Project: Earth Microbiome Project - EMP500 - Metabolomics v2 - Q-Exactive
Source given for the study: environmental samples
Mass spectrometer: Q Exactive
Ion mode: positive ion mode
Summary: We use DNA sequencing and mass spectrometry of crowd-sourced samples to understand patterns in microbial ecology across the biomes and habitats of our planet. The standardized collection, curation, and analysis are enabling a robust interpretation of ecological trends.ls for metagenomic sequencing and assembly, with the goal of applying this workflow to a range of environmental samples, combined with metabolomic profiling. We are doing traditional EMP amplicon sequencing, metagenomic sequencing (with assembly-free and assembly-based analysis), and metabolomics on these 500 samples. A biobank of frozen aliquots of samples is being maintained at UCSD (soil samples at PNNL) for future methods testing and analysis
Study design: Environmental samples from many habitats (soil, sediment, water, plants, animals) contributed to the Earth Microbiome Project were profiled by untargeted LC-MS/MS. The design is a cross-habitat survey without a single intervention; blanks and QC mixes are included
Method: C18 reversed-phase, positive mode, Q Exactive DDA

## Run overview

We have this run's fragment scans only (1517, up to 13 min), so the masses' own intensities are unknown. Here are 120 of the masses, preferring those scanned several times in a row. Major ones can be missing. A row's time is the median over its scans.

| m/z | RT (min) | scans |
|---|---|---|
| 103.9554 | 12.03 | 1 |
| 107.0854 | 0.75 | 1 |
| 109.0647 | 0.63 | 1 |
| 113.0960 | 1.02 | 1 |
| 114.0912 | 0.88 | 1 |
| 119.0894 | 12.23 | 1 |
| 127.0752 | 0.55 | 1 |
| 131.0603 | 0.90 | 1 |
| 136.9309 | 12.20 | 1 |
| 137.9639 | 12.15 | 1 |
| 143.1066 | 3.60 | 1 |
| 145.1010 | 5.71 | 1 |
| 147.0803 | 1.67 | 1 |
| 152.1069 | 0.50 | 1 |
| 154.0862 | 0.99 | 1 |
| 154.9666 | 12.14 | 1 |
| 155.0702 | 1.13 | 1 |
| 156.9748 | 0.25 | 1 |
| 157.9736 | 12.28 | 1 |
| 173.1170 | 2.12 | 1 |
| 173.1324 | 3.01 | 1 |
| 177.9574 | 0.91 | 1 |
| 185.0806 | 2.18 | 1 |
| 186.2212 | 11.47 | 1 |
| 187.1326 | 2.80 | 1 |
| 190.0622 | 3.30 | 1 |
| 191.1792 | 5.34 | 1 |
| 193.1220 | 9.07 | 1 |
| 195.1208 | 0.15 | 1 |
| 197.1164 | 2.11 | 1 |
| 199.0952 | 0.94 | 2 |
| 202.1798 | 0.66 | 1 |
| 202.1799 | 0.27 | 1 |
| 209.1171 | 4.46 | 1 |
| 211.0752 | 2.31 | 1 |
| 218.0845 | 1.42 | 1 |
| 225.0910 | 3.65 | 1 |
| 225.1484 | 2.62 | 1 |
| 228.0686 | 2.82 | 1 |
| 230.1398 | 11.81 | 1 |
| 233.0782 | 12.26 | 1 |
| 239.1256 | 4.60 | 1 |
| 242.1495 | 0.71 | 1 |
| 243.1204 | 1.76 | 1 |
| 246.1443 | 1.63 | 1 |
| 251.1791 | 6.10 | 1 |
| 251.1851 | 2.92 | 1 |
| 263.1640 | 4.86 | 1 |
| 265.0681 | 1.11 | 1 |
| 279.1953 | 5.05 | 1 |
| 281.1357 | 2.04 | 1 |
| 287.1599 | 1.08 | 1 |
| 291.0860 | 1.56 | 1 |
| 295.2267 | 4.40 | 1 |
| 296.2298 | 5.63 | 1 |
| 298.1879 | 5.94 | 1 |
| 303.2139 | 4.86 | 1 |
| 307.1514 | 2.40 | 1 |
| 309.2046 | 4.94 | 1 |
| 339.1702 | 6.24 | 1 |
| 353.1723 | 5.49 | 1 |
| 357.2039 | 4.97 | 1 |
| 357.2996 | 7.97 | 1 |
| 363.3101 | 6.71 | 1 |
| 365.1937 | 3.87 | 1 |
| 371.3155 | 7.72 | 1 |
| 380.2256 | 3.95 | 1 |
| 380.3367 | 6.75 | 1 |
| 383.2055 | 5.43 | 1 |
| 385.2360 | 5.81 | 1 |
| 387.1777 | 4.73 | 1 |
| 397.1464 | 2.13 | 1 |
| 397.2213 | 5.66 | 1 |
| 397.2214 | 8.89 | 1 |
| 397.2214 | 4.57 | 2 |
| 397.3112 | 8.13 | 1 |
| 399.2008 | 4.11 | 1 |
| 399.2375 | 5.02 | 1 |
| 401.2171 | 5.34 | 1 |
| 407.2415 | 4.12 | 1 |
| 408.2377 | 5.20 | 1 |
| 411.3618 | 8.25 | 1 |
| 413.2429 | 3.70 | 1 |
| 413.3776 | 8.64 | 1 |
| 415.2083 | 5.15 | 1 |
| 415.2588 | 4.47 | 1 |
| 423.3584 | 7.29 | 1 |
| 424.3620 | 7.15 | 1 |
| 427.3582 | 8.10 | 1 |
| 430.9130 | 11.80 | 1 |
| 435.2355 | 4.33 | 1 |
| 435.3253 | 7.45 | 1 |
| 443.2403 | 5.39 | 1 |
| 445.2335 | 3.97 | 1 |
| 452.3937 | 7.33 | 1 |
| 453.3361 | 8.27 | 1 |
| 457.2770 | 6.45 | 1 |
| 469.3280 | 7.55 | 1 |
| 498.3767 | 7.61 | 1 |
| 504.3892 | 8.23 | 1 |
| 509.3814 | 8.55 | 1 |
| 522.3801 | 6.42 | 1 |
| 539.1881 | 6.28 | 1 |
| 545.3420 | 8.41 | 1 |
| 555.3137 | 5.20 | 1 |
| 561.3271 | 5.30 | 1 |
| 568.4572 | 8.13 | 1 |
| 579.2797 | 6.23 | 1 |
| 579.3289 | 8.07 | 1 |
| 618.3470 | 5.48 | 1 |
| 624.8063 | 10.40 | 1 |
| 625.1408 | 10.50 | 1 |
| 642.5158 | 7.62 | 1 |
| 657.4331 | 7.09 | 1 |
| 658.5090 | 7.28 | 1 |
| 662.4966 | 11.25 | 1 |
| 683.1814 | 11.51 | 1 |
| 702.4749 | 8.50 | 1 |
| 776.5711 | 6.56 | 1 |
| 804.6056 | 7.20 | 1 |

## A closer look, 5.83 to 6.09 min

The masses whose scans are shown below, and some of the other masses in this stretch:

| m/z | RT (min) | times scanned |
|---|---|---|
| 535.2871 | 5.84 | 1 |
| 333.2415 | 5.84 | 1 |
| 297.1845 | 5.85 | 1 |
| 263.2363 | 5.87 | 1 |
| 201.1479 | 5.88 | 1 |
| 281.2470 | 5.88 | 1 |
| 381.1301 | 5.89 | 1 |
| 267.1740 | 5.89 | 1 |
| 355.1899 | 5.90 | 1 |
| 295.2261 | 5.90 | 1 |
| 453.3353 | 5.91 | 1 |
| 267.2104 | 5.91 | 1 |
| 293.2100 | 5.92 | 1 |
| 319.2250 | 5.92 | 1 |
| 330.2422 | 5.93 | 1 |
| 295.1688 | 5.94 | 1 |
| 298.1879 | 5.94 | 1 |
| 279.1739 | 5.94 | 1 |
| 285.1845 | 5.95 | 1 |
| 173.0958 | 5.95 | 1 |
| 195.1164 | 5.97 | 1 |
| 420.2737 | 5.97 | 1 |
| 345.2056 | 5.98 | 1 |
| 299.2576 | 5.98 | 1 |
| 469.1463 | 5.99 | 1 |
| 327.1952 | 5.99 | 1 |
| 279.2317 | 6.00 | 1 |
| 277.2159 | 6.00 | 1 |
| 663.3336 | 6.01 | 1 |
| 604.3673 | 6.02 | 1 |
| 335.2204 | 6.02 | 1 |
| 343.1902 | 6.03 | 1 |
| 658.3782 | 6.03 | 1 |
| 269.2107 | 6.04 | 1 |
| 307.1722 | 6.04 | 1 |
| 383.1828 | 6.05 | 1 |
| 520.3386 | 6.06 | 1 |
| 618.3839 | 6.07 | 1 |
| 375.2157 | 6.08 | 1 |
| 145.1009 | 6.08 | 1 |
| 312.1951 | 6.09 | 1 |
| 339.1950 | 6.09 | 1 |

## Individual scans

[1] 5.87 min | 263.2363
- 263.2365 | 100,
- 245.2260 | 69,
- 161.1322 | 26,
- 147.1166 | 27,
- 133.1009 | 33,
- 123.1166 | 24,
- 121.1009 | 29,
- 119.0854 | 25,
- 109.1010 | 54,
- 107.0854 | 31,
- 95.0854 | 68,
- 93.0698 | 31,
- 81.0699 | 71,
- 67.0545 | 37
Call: Composition C18H31O+; not identified further. (p = 1.00).
Annotated peaks:
67.0545 C5H7+
81.0699 C6H9+
93.0698 C7H9+
95.0854 C7H11+
107.0854 C8H11+
109.1010 C8H13+
119.0854 C9H11+
121.1009 C9H13+
123.1166 C9H15+
133.1009 C10H13+
147.1166 C11H15+
161.1322 C12H17+
245.2260 C18H29+ (loss of H2O)
263.2365 C18H31O+ (precursor)

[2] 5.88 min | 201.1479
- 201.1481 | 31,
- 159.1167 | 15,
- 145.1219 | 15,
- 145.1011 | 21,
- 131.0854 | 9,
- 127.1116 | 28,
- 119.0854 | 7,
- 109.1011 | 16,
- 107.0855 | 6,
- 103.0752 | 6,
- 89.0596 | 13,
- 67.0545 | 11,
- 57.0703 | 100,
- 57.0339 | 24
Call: Composition C11H21O3+; not identified further. (p = 1.00).
Annotated peaks:
57.0339 C3H5O+
57.0703 C4H9+
67.0545 C5H7+
103.0752 C5H11O2+ (loss of C6H10O)
107.0855 C8H11+
109.1011 C8H13+ (loss of C3H8O3)
119.0854 C9H11+
127.1116 C8H15O+ (loss of C3H6O2)
131.0854 C10H11+
145.1219 C8H17O2+ (loss of C3H4O)
201.1481 C11H21O3+ (precursor)

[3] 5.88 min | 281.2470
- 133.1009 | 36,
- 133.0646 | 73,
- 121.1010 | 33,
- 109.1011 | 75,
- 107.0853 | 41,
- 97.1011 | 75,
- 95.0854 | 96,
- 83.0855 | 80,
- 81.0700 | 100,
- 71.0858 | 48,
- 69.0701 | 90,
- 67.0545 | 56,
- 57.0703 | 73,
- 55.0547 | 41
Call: Composition C18H33O2+; not identified further. (p = 1.00).
Annotated peaks:
55.0547 C4H7+
57.0703 C4H9+
67.0545 C5H7+
69.0701 C5H9+
71.0858 C5H11+
81.0700 C6H9+
83.0855 C6H11+
95.0854 C7H11+
97.1011 C7H13+
107.0853 C8H11+
109.1011 C8H13+
121.1010 C9H13+
133.1009 C10H13+

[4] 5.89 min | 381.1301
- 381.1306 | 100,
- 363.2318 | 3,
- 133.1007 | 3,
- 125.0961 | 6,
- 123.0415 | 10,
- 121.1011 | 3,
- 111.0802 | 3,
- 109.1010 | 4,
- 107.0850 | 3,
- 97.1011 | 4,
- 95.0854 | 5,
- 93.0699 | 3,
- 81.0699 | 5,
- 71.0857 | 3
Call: Best ion formula, uncertain: C20H22NaO6+. (p = 0.80).
Annotated peaks:
71.0857 C5H11+
81.0699 C6H9+
93.0699 C7H9+
95.0854 C7H11+
97.1011 C7H13+
107.0850 C8H11+
109.1010 C8H13+
111.0802 C7H11O+
121.1011 C9H13+
123.0415 C5H8NaO2+
125.0961 C8H13O+
133.1007 C10H13+
381.1306 C20H22NaO6+ (precursor)

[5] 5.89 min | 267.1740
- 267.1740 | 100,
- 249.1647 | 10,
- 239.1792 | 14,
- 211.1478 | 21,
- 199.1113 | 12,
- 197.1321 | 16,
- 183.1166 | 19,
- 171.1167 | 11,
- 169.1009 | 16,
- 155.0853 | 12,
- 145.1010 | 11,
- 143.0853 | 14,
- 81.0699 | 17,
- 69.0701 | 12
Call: Composition C19H23O+; not identified further. (p = 1.00).
Annotated peaks:
69.0701 C5H9+
81.0699 C6H9+
143.0853 C11H11+
145.1010 C11H13+
155.0853 C12H11+
169.1009 C13H13+ (loss of C6H10O)
171.1167 C13H15+ (loss of C6H8O)
183.1166 C14H15+ (loss of C5H8O)
197.1321 C15H17+ (loss of C4H6O)
199.1113 C14H15O+ (loss of C5H8)
211.1478 C16H19+ (loss of C3H4O)
239.1792 C18H23+ (loss of CO)
267.1740 C19H23O+ (precursor)

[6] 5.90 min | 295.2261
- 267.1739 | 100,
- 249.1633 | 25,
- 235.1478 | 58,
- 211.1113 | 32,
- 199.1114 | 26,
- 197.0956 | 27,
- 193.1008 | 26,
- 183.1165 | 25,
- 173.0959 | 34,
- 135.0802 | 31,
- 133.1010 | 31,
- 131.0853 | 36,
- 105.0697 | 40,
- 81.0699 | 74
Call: Best ion formula, uncertain: C18H31O3+.

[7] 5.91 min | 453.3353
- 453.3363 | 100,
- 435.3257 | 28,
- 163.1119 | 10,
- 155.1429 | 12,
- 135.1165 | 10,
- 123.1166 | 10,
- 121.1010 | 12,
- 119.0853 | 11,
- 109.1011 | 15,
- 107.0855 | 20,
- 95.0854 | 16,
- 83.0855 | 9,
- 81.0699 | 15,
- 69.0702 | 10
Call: Composition C30H45O3+; not identified further. (p = 1.00).
Annotated peaks:
69.0702 C5H9+
81.0699 C6H9+
83.0855 C6H11+
95.0854 C7H11+
107.0855 C8H11+
109.1011 C8H13+
119.0853 C9H11+
121.1010 C9H13+
123.1166 C9H15+
135.1165 C10H15+
155.1429 C10H19O+
163.1119 C11H15O+
435.3257 C30H43O2+ (loss of H2O)
453.3363 C30H45O3+ (precursor)

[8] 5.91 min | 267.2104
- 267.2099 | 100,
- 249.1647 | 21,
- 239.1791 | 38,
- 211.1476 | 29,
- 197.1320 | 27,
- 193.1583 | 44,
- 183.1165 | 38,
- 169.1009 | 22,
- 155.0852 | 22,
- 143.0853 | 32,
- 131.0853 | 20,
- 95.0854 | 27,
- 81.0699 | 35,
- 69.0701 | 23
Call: Composition C20H27+; not identified further. (p = 1.00).
Annotated peaks:
69.0701 C5H9+
81.0699 C6H9+
95.0854 C7H11+
131.0853 C10H11+
143.0853 C11H11+
155.0852 C12H11+
169.1009 C13H13+ (loss of C7H14)
183.1165 C14H15+ (loss of C6H12)
197.1320 C15H17+ (loss of C5H10)
211.1476 C16H19+ (loss of C4H8)
239.1791 C18H23+ (loss of C2H4)
267.2099 C20H27+ (precursor)

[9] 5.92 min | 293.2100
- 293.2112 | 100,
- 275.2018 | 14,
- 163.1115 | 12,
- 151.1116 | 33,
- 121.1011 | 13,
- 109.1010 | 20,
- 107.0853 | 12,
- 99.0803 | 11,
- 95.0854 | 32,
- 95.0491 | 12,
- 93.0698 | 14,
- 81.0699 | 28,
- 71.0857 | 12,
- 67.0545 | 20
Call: Composition C18H29O3+; not identified further. (p = 1.00).
Annotated peaks:
67.0545 C5H7+
71.0857 C5H11+
81.0699 C6H9+
93.0698 C7H9+
95.0491 C6H7O+
95.0854 C7H11+
99.0803 C6H11O+
107.0853 C8H11+
109.1010 C8H13+
121.1011 C9H13+
151.1116 C10H15O+
163.1115 C11H15O+
293.2112 C18H29O3+ (precursor)

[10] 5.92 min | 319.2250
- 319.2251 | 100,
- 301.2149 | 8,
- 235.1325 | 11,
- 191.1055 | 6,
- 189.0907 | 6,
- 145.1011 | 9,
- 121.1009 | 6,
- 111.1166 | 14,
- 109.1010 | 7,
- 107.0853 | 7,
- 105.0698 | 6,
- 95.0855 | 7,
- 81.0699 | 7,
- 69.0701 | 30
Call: Best ion formula, uncertain: C18H32NaO3+. A better scan would help confirm this. (p = 0.76).
Annotated peaks:
69.0701 C5H9+
81.0699 C6H9+
95.0855 C7H11+
105.0698 C8H9+
107.0853 C8H11+
109.1010 C8H13+
111.1166 C8H15+
121.1009 C9H13+
145.1011 C11H13+
319.2251 C18H32NaO3+ (precursor)

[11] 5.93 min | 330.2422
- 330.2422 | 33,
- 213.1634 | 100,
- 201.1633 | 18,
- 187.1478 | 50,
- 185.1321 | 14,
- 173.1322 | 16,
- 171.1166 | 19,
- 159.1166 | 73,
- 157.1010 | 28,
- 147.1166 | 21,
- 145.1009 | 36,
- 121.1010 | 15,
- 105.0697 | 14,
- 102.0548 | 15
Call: Composition C21H32NO2+; not identified further. (p = 0.99). Class: Prenol lipids.
Annotated peaks:
102.0548 C4H8NO2+
105.0697 C8H9+
121.1010 C9H13+
145.1009 C11H13+
147.1166 C11H15+
157.1010 C12H13+
159.1166 C12H15+
171.1166 C13H15+
173.1322 C13H17+
185.1321 C14H17+
187.1478 C14H19+
201.1633 C15H21+
213.1634 C16H21+
330.2422 C21H32NO2+ (precursor)

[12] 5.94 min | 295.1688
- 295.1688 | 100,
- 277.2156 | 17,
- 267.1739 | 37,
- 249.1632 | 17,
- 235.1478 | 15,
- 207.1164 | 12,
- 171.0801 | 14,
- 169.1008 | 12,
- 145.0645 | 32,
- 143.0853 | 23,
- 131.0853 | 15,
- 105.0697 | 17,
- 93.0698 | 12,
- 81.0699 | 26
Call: Composition C20H23O2+; not identified further. (p = 1.00).
Annotated peaks:
81.0699 C6H9+
93.0698 C7H9+
105.0697 C8H9+
131.0853 C10H11+
143.0853 C11H11+
145.0645 C10H9O+
169.1008 C13H13+
171.0801 C12H11O+
207.1164 C16H15+ (loss of C4H8O2)
235.1478 C18H19+ (loss of C2H4O2)
249.1632 C19H21+ (loss of CH2O2)
267.1739 C19H23O+ (loss of CO)
295.1688 C20H23O2+ (precursor)

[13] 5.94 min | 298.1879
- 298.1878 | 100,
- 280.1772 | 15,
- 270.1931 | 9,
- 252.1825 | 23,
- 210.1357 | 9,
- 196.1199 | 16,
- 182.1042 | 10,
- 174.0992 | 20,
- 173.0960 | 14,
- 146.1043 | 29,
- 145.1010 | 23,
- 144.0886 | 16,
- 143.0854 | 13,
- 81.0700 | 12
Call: Composition C20H25O2+; not identified further. What was isolated is the M+1 isotope of that ion.

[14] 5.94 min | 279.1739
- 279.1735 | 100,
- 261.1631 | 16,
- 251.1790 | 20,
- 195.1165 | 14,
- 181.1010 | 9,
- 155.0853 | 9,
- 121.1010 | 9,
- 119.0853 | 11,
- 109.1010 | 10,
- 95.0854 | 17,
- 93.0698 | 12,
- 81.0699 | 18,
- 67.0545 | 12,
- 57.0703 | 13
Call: Composition C20H23O+; not identified further. (p = 0.99).
Annotated peaks:
57.0703 C4H9+
67.0545 C5H7+
81.0699 C6H9+
93.0698 C7H9+
95.0854 C7H11+
109.1010 C8H13+
119.0853 C9H11+
121.1010 C9H13+
155.0853 C12H11+
181.1010 C14H13+ (loss of C6H10O)
195.1165 C15H15+ (loss of C5H8O)
251.1790 C19H23+ (loss of CO)
261.1631 C20H21+ (loss of H2O)
279.1735 C20H23O+ (precursor)

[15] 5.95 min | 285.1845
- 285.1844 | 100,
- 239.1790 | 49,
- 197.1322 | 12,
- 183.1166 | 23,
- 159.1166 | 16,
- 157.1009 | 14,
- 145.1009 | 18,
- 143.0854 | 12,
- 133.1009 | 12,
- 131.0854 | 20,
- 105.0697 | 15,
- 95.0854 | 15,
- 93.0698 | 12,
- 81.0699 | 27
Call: Composition C19H25O2+; not identified further. (p = 1.00).
Annotated peaks:
81.0699 C6H9+
93.0698 C7H9+
95.0854 C7H11+
105.0697 C8H9+
131.0854 C10H11+
133.1009 C10H13+
143.0854 C11H11+
145.1009 C11H13+
157.1009 C12H13+
159.1166 C12H15+
183.1166 C14H15+
197.1322 C15H17+ (loss of C4H8O2)
239.1790 C18H23+ (loss of CH2O2)
285.1844 C19H25O2+ (precursor)

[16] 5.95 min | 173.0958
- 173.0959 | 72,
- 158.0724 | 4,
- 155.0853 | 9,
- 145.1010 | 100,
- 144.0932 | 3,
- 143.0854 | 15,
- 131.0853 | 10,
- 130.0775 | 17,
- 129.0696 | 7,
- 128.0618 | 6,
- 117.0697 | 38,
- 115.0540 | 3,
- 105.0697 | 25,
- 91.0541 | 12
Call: Composition C12H13O+; not identified further. (p = 1.00).
Annotated peaks:
91.0541 C7H7+ (loss of C5H6O)
105.0697 C8H9+ (loss of C4H4O)
117.0697 C9H9+ (loss of C3H4O)
129.0696 C10H9+ (loss of C2H4O)
130.0775 C10H10+•
131.0853 C10H11+ (loss of C2H2O)
143.0854 C11H11+ (loss of CH2O)
145.1010 C11H13+ (loss of CO)
155.0853 C12H11+ (loss of H2O)
173.0959 C12H13O+ (precursor)

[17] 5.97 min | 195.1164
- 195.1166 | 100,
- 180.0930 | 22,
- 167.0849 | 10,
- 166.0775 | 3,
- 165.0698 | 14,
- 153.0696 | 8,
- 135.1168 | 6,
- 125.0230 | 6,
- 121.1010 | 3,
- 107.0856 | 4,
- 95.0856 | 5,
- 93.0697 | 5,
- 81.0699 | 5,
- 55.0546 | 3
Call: Composition C15H15+; not identified further. (p = 0.95).
Annotated peaks:
55.0546 C4H7+
81.0699 C6H9+
93.0697 C7H9+
95.0856 C7H11+
107.0856 C8H11+ (loss of C7H4)
153.0696 C12H9+ (loss of C3H6)
165.0698 C13H9+ (loss of C2H6)
166.0775 C13H10+•
167.0849 C13H11+ (loss of C2H4)
180.0930 C14H12+•
195.1166 C15H15+ (precursor)

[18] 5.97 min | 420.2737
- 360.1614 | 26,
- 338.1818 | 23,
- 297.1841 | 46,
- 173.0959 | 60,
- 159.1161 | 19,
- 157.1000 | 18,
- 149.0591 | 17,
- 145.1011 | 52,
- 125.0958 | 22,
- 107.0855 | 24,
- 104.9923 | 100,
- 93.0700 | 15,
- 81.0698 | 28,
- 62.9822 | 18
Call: Best ion formula, uncertain: C24H38NO5+. This ion alone may not settle the call.

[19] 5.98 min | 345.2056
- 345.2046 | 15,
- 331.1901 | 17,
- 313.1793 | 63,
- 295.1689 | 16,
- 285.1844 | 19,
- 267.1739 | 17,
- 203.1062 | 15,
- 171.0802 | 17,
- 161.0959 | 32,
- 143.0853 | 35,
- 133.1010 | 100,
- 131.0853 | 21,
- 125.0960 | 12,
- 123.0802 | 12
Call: Composition C21H29O4+; not identified further. (p = 1.00).
Annotated peaks:
123.0802 C8H11O+
125.0960 C8H13O+
131.0853 C10H11+
133.1010 C10H13+
143.0853 C11H11+
161.0959 C11H13O+
171.0802 C12H11O+
203.1062 C13H15O2+
267.1739 C19H23O+ (loss of C2H6O3)
285.1844 C19H25O2+ (loss of C2H4O2)
295.1689 C20H23O2+
313.1793 C20H25O3+ (loss of CH4O)
331.1901 C20H27O4+ (loss of CH2)
345.2046 C21H29O4+ (precursor)

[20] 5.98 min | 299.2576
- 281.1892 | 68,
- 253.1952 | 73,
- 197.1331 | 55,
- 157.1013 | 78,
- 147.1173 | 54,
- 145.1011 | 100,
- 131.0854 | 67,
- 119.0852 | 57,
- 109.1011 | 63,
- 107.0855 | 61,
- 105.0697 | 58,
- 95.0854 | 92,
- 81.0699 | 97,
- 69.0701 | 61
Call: Composition C18H35O3+; not identified further. (p = 1.00).
Annotated peaks:
69.0701 C5H9+
81.0699 C6H9+
95.0854 C7H11+
105.0697 C8H9+
107.0855 C8H11+
109.1011 C8H13+
119.0852 C9H11+
131.0854 C10H11+
145.1011 C11H13+
147.1173 C11H15+
Structure candidates for C18H34O3 [M+H]+, most likely first:
0.09 10-Oxooctadecanoic acid, CCCCCCCCC(=O)CCCCCCCCC(=O)O
0.06 FA 18:1+1O, CCCCCCCCC1OC1CCCCCCCC(=O)O
0.85 something else

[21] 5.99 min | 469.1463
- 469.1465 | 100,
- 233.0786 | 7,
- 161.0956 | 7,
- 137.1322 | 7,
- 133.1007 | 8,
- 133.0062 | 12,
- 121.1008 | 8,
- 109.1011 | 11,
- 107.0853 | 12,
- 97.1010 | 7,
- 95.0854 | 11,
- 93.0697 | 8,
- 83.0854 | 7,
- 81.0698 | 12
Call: Fragments with one fitting formula: 161.0956 C11H13O+, 137.1322 C10H17+, 133.1007 C10H13+, 121.1008 C9H13+, 109.1011 C8H13+, 107.0853 C8H11+, 97.1010 C7H13+, 95.0854 C7H11+, 93.0697 C7H9+, 83.0854 C6H11+, 81.0698 C6H9+.

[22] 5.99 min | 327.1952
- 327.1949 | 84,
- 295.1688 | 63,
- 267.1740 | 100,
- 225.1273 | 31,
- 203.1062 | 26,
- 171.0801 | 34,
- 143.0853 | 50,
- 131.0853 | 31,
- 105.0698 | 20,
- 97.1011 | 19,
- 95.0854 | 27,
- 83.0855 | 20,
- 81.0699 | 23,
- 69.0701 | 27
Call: Composition C21H27O3+; not identified further. (p = 0.99).
Annotated peaks:
69.0701 C5H9+
81.0699 C6H9+
83.0855 C6H11+
95.0854 C7H11+
97.1011 C7H13+
105.0698 C8H9+
131.0853 C10H11+
143.0853 C11H11+
171.0801 C12H11O+
203.1062 C13H15O2+
225.1273 C16H17O+
267.1740 C19H23O+ (loss of C2H4O2)
295.1688 C20H23O2+ (loss of CH4O)
327.1949 C21H27O3+ (precursor)
Structure candidates for C21H30O5 [M+H-2H2O]+, most likely first:
0.06 COC(=O)C1=CC23CC(C)CCC2C2(C)C1C(=O)C(C(C)C)CC2(O)O3
0.04 COC(=O)C1=CC2C(CCC3(C)C=CC1(O)O3)C(C)=CC(O)C2C(C)C
0.90 something else

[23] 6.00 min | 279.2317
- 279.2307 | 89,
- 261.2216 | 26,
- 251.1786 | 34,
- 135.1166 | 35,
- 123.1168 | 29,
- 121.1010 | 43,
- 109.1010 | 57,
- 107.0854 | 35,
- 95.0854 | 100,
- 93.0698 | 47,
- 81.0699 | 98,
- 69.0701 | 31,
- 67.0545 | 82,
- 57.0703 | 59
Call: Composition C18H31O2+; not identified further. (p = 1.00).
Annotated peaks:
57.0703 C4H9+
67.0545 C5H7+
69.0701 C5H9+
81.0699 C6H9+
93.0698 C7H9+
95.0854 C7H11+
107.0854 C8H11+
109.1010 C8H13+
121.1010 C9H13+
123.1168 C9H15+
135.1166 C10H15+
261.2216 C18H29O+ (loss of H2O)
279.2307 C18H31O2+ (precursor)

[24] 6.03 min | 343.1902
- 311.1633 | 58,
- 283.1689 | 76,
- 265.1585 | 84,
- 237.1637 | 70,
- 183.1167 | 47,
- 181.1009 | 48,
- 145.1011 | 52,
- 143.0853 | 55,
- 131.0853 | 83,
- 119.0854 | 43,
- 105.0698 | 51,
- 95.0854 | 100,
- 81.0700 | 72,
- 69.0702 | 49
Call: Composition C21H27O4+; not identified further. (p = 1.00).
Annotated peaks:
69.0702 C5H9+
81.0700 C6H9+
95.0854 C7H11+
105.0698 C8H9+
119.0854 C9H11+
131.0853 C10H11+
143.0853 C11H11+
145.1011 C11H13+
181.1009 C14H13+
183.1167 C14H15+
237.1637 C18H21+
265.1585 C19H21O+ (loss of C2H6O3)
283.1689 C19H23O2+ (loss of C2H4O2)
311.1633 C20H23O3+ (loss of CH4O)

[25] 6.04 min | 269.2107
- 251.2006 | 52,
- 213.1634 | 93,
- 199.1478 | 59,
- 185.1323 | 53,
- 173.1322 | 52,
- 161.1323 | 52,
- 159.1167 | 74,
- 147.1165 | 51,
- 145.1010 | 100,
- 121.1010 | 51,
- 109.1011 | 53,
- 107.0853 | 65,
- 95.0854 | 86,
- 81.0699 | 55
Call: Best ion formula, uncertain: C16H29O3+. (p = 0.79).
Annotated peaks:
81.0699 C6H9+
95.0854 C7H11+
107.0853 C8H11+
109.1011 C8H13+
121.1010 C9H13+
145.1010 C11H13+
147.1165 C11H15+
173.1322 C13H17+
185.1323 C14H17+
199.1478 C15H19+
251.2006 C16H27O2+ (loss of H2O)

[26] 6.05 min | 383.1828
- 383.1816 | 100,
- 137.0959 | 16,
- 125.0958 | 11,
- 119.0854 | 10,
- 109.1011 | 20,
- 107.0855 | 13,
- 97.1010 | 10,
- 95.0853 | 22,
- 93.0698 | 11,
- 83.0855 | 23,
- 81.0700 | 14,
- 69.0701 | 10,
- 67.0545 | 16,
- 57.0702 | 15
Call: Best ion formula, uncertain: C21H28NaO5+. (p = 0.66).
Annotated peaks:
57.0702 C4H9+
67.0545 C5H7+
69.0701 C5H9+
81.0700 C6H9+
83.0855 C6H11+
93.0698 C7H9+
95.0853 C7H11+
97.1010 C7H13+
107.0855 C8H11+
109.1011 C8H13+
119.0854 C9H11+
125.0958 C8H13O+
137.0959 C9H13O+
383.1816 C21H28NaO5+ (precursor)

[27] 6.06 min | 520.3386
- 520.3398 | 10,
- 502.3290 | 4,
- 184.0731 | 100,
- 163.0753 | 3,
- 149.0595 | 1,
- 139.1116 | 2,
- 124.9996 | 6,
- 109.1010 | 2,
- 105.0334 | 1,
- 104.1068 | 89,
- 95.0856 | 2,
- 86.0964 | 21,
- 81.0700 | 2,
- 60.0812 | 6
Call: [M+H]+ of LPC 18:2, C26H50NO7P (rule-based lipid annotation).
Annotated peaks:
60.0812 C3H10N+
86.0964 C5H12N+
104.1068 C5H14NO+
124.9996 C2H6O4P+
184.0731 C5H15NO4P+
520.3398 C26H51NO7P+ (precursor)

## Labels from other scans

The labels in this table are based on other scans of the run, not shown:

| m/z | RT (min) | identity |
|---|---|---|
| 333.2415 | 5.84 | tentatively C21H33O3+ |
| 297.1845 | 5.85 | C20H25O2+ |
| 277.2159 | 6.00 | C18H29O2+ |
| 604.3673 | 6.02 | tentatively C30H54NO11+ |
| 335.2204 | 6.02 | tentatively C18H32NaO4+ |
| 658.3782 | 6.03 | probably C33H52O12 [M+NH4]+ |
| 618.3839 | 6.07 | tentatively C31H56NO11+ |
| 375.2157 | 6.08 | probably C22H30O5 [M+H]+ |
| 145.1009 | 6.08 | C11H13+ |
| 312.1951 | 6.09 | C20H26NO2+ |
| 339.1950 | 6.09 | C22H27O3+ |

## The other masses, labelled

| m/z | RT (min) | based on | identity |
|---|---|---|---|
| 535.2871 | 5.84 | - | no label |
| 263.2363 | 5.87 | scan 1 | C18H31O+ |
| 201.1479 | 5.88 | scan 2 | C11H21O3+ |
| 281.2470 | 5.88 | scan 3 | C18H33O2+ |
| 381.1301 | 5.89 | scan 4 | tentatively C20H22NaO6+ |
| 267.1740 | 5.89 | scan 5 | C19H23O+ |
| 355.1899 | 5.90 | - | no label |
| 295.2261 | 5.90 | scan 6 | tentatively C18H31O3+ |
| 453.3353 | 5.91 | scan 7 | C30H45O3+ |
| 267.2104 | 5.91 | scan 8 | C20H27+ |
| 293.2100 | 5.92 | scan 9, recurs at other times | C18H29O3+ (perhaps background, or a peak's tail) |
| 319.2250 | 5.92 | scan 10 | tentatively C18H32NaO3+ |
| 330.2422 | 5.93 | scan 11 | C21H32NO2+ |
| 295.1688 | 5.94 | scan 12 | C20H23O2+ |
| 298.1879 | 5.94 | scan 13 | perhaps an isotope peak of C20H25O2+ |
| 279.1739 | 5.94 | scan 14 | C20H23O+ |
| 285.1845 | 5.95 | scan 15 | C19H25O2+ |
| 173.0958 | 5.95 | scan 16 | C12H13O+ |
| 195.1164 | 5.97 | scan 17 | C15H15+ |
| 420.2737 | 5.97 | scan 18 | tentatively C24H38NO5+ |
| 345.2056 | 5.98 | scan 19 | C21H29O4+ |
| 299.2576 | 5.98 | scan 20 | C18H35O3+ |
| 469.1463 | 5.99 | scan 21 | no label |
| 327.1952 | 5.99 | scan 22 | C21H27O3+ |
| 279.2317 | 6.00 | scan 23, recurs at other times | C18H31O2+ (perhaps background, or a peak's tail) |
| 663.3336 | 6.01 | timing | probably [M+Na]+ of the molecule that gives 658.3782 (C33H52O12) |
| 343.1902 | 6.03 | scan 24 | C21H27O4+ |
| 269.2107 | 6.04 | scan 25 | tentatively C16H29O3+ |
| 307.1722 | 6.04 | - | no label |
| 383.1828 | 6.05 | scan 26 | tentatively C21H28NaO5+ |
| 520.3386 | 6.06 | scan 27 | LPC 18:2, C26H50NO7P [M+H]+ |

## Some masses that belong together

- At 6.03 min, 2 masses probably come from one molecule, C33H52O12: 658.3782 [M+NH4]+ and 663.3336 [M+Na]+.